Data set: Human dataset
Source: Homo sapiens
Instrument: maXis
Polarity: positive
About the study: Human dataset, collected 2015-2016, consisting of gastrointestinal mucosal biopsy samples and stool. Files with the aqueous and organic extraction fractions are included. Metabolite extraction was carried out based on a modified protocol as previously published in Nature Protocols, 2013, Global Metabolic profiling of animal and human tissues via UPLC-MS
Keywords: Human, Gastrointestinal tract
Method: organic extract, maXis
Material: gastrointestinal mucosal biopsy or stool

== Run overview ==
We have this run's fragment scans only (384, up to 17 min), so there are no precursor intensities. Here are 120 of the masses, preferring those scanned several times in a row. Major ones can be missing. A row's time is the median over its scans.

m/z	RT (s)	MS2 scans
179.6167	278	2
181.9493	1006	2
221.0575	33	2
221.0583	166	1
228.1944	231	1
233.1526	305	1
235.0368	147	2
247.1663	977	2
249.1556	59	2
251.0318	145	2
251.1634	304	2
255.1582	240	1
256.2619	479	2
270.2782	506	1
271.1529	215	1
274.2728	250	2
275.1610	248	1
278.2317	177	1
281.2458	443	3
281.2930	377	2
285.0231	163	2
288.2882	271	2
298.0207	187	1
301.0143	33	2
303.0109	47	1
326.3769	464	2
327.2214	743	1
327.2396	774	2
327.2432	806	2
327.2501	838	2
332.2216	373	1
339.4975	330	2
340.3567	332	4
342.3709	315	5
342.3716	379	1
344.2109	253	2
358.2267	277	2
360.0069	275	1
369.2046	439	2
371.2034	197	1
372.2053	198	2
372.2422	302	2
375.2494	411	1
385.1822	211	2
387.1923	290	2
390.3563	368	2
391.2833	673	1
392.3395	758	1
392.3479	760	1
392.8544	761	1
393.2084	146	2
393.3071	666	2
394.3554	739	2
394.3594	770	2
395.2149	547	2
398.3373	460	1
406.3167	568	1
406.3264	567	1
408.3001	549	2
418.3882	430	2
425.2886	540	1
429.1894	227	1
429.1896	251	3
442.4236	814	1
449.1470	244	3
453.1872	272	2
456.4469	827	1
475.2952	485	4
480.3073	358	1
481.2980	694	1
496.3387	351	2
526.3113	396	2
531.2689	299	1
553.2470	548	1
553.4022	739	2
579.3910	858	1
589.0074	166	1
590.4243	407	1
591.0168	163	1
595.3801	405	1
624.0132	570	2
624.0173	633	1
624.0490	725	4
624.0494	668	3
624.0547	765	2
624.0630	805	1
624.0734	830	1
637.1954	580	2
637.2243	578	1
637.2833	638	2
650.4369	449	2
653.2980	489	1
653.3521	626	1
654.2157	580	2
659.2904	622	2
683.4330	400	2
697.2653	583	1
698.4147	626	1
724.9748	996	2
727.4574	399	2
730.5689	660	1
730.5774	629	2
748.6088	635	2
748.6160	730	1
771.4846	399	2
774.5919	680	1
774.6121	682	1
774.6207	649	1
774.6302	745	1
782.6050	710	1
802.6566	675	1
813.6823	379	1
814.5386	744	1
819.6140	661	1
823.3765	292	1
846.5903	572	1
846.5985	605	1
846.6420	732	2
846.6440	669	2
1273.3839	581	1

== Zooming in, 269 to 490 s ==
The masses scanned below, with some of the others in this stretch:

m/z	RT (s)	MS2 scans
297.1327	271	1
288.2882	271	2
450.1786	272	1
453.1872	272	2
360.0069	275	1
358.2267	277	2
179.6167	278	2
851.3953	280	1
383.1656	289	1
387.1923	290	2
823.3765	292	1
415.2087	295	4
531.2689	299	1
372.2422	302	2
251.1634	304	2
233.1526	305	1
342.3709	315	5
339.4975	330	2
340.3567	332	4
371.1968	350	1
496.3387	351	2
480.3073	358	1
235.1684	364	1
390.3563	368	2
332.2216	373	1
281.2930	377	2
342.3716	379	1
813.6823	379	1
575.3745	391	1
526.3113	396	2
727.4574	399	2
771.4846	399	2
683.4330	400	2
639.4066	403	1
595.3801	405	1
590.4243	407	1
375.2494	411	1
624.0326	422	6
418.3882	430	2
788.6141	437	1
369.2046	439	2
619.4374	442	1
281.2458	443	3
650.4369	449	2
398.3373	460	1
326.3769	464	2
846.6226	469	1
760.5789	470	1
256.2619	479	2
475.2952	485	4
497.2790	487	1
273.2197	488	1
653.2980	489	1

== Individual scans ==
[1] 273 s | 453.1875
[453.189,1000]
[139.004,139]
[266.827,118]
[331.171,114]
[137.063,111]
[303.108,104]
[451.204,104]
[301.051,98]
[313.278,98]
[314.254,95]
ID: Ion formula probably C24H30NaO7+. This scan alone may not settle the call.

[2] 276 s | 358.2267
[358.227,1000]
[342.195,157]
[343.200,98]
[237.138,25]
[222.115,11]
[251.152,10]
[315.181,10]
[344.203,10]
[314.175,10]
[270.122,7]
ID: Ion formula C24H28N3+; adduct and structure open. This scan alone may not settle the call. Estimated probability 0.93.
Peaks:
237.138 C16H17N2+
251.152 C17H19N2+
342.195 C23H24N3+ (loss of CH4)
358.227 C24H28N3+ precursor

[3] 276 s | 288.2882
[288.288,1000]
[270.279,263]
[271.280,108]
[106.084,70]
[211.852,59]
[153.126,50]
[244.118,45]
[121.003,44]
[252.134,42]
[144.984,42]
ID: Ion formula probably C17H38NO2+.

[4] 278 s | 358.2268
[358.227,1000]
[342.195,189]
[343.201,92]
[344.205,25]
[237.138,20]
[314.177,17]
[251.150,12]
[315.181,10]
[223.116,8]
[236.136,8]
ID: Tentatively CNc1ccc(C(=C2C=CC(=[N+](C)C)C=C2)c2ccc(N(C)C)cc2)cc1 (C24H28N3, [M]+). Estimated probability 0.58.
Peaks:
237.138 C16H17N2+
342.195 C23H24N3+ (loss of CH4)
358.227 C24H28N3+ precursor
Possible structures for C24H28N3 [M]+ (probability):
CNc1ccc(C(=C2C=CC(=[N+](C)C)C=C2)c2ccc(N(C)C)cc2)cc1 (58%)
something else (42%)

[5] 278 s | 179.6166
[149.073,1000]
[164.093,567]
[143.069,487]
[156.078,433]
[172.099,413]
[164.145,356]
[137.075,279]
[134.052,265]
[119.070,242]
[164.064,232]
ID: No confident match or formula.

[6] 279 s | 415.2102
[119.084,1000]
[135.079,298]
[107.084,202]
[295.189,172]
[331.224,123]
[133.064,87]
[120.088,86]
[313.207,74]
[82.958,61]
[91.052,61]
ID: Likely formula C22H32O6 ([M+Na]+, ion C22H32NaO6+). Estimated probability 0.81.
Peaks:
107.084 C8H11+
119.084 C9H11+
133.064 C9H9O+
Possible structures for C22H32O6 [M+Na]+ (probability):
CC(=O)OCC(=CC(=O)O)CCC1C(C=O)=CC(O)C2C(C)(C)CCCC12C (43%)
something else (57%)

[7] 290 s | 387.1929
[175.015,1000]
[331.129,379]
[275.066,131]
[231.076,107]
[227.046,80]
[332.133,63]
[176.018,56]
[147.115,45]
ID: Ion formula probably C19H32O6P+. Estimated probability 0.66.
Peaks:
147.115 C11H15+
175.015 C6H8O4P+
227.046 C10H12O4P+
231.076 C10H16O4P+
275.066 C11H16O6P+
331.129 C15H24O6P+ (loss of C4H8)
Possible structures for C19H31O6P [M+H]+ (probability):
CC(C)(C)c1ccc(OP2(=O)OCC(CO)(CO)CO2)c(C(C)(C)C)c1 (in silico) (18%)
something else (82%)

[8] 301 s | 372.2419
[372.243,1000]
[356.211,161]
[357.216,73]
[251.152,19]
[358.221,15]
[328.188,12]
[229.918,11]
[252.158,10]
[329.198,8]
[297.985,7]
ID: Ion formula C25H30N3+; adduct and structure open. This scan alone may not settle the call. Estimated probability 0.98.
Peaks:
251.152 C17H19N2+
329.198 C23H25N2+ (loss of C2H5N)
356.211 C24H26N3+ (loss of CH4)
372.243 C25H30N3+ precursor

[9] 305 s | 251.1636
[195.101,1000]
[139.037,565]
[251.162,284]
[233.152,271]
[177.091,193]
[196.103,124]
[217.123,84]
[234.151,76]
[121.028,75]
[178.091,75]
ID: [M+H]+ of C15H22O3, probably 3,5-Di-Tert-Butyl-4-Hydroxybenzoic Acid, CC(C)(C)c1cc(C(=O)O)cc(C(C)(C)C)c1O. Estimated probability 0.70.
Peaks:
121.028 C7H5O2+
139.037 C7H7O3+
177.091 C11H13O2+ (loss of C4H10O)
195.101 C11H15O3+ (*c1cc(C(=O)O)cc(C(C)(C)C)c1O)
217.123 C14H17O2+
233.152 C15H21O2+ (loss of H2O)
251.162 C15H23O3+ precursor
Possible structures for C15H22O3 [M+H]+ (probability):
3,5-Di-Tert-Butyl-4-Hydroxybenzoic Acid, CC(C)(C)c1cc(C(=O)O)cc(C(C)(C)C)c1O (70%)
something else (30%)

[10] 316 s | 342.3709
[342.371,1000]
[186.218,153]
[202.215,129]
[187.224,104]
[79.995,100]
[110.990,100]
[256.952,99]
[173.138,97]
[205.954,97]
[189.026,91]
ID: Ion formula probably C22H48NO+. The call may need more than this one scan.

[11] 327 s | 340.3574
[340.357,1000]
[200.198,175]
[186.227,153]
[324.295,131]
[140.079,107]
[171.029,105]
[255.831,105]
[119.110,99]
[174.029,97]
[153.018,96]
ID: Ion formula probably C22H46NO+. The call may need more than this one scan.

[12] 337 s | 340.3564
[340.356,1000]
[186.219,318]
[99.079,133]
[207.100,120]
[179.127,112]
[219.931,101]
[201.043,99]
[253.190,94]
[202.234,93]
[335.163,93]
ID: Ion formula probably C22H46NO+.

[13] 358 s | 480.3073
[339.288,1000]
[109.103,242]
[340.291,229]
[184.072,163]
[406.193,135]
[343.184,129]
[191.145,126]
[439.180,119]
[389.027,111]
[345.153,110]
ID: Ion formula probably C23H47NO7P+. Estimated probability 0.86. Class: Glycerophospholipids.
Peaks:
184.072 C5H15NO4P+
339.288 C21H39O3+

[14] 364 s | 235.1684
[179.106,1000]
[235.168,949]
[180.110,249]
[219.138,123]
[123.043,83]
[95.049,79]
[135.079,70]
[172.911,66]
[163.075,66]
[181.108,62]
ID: Likely formula C15H22O2 ([M+H]+, ion C15H23O2+). Estimated probability 0.92.
Peaks:
95.049 C6H7O+
123.043 C7H7O2+
163.075 C10H11O2+ (loss of C5H12)
179.106 C11H15O2+ (loss of C4H8)
219.138 C14H19O2+ (loss of CH4)
235.168 C15H23O2+ precursor

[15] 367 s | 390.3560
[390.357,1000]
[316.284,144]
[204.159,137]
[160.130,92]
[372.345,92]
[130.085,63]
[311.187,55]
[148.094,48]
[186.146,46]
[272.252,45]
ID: Ion formula probably C22H48NO4+.

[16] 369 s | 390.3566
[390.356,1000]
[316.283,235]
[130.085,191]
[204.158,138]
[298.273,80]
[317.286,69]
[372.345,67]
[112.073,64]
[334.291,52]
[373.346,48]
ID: Ranked ion formulas (unconfirmed): C22H48NO4+, score 0.84. The first would be C22H47NO4 as [M+H]+. Assuming C22H48NO4+: assigned product ions: 372.345 C22H46NO3+, 316.283 C18H38NO3+, 204.158 C10H22NO3+, 130.085 C6H12NO2+. Precursor loses H2O to 372.345.

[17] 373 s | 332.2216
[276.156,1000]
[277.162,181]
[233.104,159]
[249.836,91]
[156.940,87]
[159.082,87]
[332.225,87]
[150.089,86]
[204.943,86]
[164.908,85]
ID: Ion formula probably C20H30NO3+. Much of the strong signal is not assigned to this ion.

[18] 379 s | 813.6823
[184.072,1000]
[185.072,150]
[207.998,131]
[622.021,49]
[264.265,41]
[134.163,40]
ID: SM 42:2;O2, C47H93N2O6P, [M+H]+; sphingomyelin by its class-specific fragments. Only the total of carbons and double bonds is known.
Peaks:
184.072 C5H15NO4P+
207.998 C5H7NO6P+

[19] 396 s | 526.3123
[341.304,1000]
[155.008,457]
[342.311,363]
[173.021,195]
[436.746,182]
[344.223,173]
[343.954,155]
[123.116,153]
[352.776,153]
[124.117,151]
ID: Tentatively the lipid LPS 18:0 (C24H48NO9P, [M+H]+). Estimated probability 0.57.
Peaks:
123.116 C9H15+
173.021 C3H10O6P+
341.304 C21H41O3+
344.223 C21H30NO3+

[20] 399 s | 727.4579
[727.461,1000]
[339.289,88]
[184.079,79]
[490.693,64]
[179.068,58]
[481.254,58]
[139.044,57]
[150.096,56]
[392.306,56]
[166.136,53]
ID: Ion formula probably C37H68NaO12+. This ion alone may not settle the call.

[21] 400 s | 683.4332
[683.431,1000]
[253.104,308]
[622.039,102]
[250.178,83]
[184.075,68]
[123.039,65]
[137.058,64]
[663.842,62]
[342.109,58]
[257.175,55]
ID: Ion formula C35H64NaO11+; adduct and structure open. This ion alone may not settle the call.

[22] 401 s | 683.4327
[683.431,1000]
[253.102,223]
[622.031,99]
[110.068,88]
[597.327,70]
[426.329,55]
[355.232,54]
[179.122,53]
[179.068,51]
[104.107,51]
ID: Likely formula C35H64O11 ([M+Na]+, ion C35H64NaO11+). This ion alone may not settle the call. Estimated probability 0.70.
Peaks:
179.068 C8H12NaO3+
355.232 C16H35O8+
597.327 C29H50NaO11+ (loss of C6H14)
683.431 C35H64NaO11+ precursor

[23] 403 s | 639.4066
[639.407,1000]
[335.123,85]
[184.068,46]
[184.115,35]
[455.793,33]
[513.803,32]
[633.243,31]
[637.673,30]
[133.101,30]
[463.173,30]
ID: Ion formula probably C33H60NaO10+. This scan alone may not settle the call.

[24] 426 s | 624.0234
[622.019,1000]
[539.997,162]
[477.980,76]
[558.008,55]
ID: Likely inorganic or metal-containing ion. This scan alone may not settle the call. Estimated probability 0.78.

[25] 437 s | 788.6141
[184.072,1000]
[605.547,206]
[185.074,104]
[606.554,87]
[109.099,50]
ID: [M+H]+ of PC 36:1, C44H86NO8P (rule-based lipid annotation).
Peaks:
184.072 C5H15NO4P+
605.547 C39H73O4+

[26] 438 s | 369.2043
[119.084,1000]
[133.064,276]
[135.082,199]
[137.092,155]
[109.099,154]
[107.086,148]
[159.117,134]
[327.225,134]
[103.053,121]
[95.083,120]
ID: Ion formula probably C23H29O4+. Estimated probability 0.54.
Peaks:
103.053 C8H7+
107.086 C8H11+
119.084 C9H11+
133.064 C9H9O+
159.117 C12H15+

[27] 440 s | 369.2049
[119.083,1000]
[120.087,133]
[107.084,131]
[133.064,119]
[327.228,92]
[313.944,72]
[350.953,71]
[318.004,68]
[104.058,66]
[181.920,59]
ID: Ion formula probably C23H29O4+. Much of the strong signal is not assigned to this ion.

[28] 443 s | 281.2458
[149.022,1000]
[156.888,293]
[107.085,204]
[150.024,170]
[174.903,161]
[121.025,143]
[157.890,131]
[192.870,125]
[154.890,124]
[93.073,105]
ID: Ion formula probably C18H33O2+. This scan alone may not settle the call. Much of the strong signal is not assigned to this ion.

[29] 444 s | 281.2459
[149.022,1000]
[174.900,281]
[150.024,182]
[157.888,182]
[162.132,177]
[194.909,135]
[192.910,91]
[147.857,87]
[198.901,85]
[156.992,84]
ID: Ion formula probably C18H33O2+. This scan alone may not settle the call. Much of the strong signal is not assigned to this ion.

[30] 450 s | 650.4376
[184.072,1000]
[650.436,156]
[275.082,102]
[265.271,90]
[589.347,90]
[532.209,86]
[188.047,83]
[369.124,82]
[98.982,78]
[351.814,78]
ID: Probably PC 25:1;O, C33H64NO9P, as [M+H]+. Estimated probability 0.74.
Peaks:
184.072 C5H15NO4P+
188.047 C7H11NO3P+
650.436 C33H65NO9P+ precursor

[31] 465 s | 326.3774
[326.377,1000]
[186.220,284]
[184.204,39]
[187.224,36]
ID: Likely Didecyl-dimethylammonium, CCCCCCCCCC[N+](C)(C)CCCCCCCCCC or a close isomer (C22H48N, [M]+). Estimated probability 0.75.
Peaks:
184.204 C12H26N+
186.220 C12H28N+
326.377 C22H48N+ precursor

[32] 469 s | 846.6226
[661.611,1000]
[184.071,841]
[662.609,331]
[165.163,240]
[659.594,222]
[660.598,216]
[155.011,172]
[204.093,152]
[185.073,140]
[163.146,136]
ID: PS 40:1, C46H88NO10P, [M+H]+; phosphatidylserine by its class-specific fragments. Only the total of carbons and double bonds is known.
Peaks:
163.146 C12H19+
165.163 C12H21+
659.594 C43H79O4+
660.598 C39H83NO4P+
661.611 C43H81O4+
662.609 C42H80NO4+

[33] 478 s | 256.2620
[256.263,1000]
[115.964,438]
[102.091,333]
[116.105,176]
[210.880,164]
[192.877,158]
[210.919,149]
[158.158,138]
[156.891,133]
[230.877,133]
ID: Ion formula probably C16H34NO+. This scan alone may not settle the call. Much of the strong signal is not assigned to this ion.

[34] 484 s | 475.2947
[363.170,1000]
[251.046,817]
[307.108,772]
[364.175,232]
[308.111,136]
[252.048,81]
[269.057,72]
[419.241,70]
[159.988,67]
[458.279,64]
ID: Tentatively bis(2,4-ditert-butylphenyl) hydrogen phosphate, CC(C)(C)c1ccc(OP(=O)(O)Oc2ccc(C(C)(C)C)cc2C(C)(C)C)c(C(C)(C)C)c1 (C28H43O4P, [M+H]+). This scan alone may not settle the call. Estimated probability 0.53.
Peaks:
251.046 C12H12O4P+
307.108 C16H20O4P+
363.170 C20H28O4P+
Possible structures for C28H43O4P [M+H]+ (probability):
bis(2,4-ditert-butylphenyl) hydrogen phosphate, CC(C)(C)c1ccc(OP(=O)(O)Oc2ccc(C(C)(C)C)cc2C(C)(C)C)c(C(C)(C)C)c1 (53%)
something else (47%)

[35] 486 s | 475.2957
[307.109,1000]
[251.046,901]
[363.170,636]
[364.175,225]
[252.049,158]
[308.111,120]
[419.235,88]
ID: Likely formula C28H43O4P ([M+H]+, ion C28H44O4P+). Estimated probability 0.88.
Peaks:
251.046 C12H12O4P+
307.109 C16H20O4P+
363.170 C20H28O4P+
419.235 C24H36O4P+ (loss of C4H8)

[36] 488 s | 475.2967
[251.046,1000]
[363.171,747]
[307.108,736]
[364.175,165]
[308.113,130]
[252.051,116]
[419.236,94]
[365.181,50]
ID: Likely formula C28H43O4P ([M+H]+, ion C28H44O4P+). Estimated probability 0.89. Class: Organic phosphoric acids and derivatives.
Peaks:
251.046 C12H12O4P+
307.108 C16H20O4P+
363.171 C20H28O4P+
419.236 C24H36O4P+ (loss of C4H8)

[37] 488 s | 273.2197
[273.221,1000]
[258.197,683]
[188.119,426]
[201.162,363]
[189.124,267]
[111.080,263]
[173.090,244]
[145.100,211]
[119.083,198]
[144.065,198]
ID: Ion formula probably C19H29O+. Much of the strong signal is not assigned to this ion.

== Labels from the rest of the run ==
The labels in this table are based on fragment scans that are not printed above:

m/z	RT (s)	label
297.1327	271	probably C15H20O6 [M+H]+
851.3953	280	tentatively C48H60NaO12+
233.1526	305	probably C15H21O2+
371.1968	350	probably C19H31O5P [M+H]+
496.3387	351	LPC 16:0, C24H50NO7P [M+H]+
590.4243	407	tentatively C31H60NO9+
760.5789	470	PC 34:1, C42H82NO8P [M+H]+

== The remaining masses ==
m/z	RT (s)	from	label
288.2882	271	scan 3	tentatively C17H38NO2+
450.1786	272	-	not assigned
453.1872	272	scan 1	tentatively C24H30NaO7+
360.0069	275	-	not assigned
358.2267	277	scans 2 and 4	tentatively CNc1ccc(C(=C2C=CC(=[N+](C)C)C=C2)c2ccc(N(C)C)cc2)cc1, C24H28N3 [M]+, usually a lab contaminant
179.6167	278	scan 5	not assigned
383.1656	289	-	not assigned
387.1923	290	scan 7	tentatively C19H32O6P+
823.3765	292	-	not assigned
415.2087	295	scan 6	probably C22H32O6 [M+Na]+
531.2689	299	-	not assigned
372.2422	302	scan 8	probably C25H30N3+
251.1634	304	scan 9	likely 3,5-Di-Tert-Butyl-4-Hydroxybenzoic Acid, C15H22O3 [M+H]+, usually a lab contaminant
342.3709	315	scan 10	tentatively C22H48NO+
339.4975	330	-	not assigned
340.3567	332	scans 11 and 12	tentatively C22H46NO+
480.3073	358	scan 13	tentatively C23H47NO7P+
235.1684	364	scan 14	probably C15H22O2 [M+H]+
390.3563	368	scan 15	tentatively C22H48NO4+
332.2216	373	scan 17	tentatively C20H30NO3+ (the spectrum may be mixed)
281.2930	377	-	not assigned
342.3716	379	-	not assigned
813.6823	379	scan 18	SM 42:2;O2, C47H93N2O6P [M+H]+
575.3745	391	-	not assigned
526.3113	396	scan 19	tentatively LPS 18:0, C24H48NO9P [M+H]+
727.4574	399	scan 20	tentatively C37H68NaO12+, in a PEG-type series, so probably a contaminant
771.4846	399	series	likely a PEG-type polymer or detergent, in a series with steps of C2H4O
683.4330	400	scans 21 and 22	probably C35H64O11 [M+Na]+, in a PEG-type series, so probably a contaminant
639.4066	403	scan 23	tentatively C33H60NaO10+, in a PEG-type series, so probably a contaminant
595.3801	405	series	likely a PEG-type polymer or detergent, in a series with steps of C2H4O
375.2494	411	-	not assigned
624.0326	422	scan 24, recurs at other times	probably an inorganic or metal-containing ion (perhaps background, or a peak's tail)
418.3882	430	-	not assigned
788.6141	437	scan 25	PC 36:1, C44H86NO8P [M+H]+
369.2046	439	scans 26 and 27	tentatively C23H29O4+
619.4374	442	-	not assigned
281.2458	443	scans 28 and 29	tentatively C18H33O2+ (the spectrum may be mixed)
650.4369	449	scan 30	likely PC 25:1;O, C33H64NO9P [M+H]+
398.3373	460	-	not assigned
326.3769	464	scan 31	likely Didecyl-dimethylammonium or an isomer, C22H48N [M]+, usually a lab contaminant
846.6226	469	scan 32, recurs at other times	PS 40:1, C46H88NO10P [M+H]+ (perhaps background, or a peak's tail)
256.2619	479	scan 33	tentatively C16H34NO+ (the spectrum may be mixed)
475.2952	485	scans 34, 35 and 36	tentatively bis(2,4-ditert-butylphenyl) hydrogen phosphate, C28H43O4P [M+H]+, usually a lab contaminant
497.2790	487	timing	probably [M+Na]+ of the molecule that gives 475.2952 (C28H43O4P), usually a lab contaminant
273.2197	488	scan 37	tentatively C19H29O+ (the spectrum may be mixed)
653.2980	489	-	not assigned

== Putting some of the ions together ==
- At 485 s, 2 masses probably come from one molecule, tentatively bis(2,4-ditert-butylphenyl) hydrogen phosphate (C28H43O4P), usually a lab contaminant: 475.2952 [M+H]+ and 497.2790 [M+Na]+.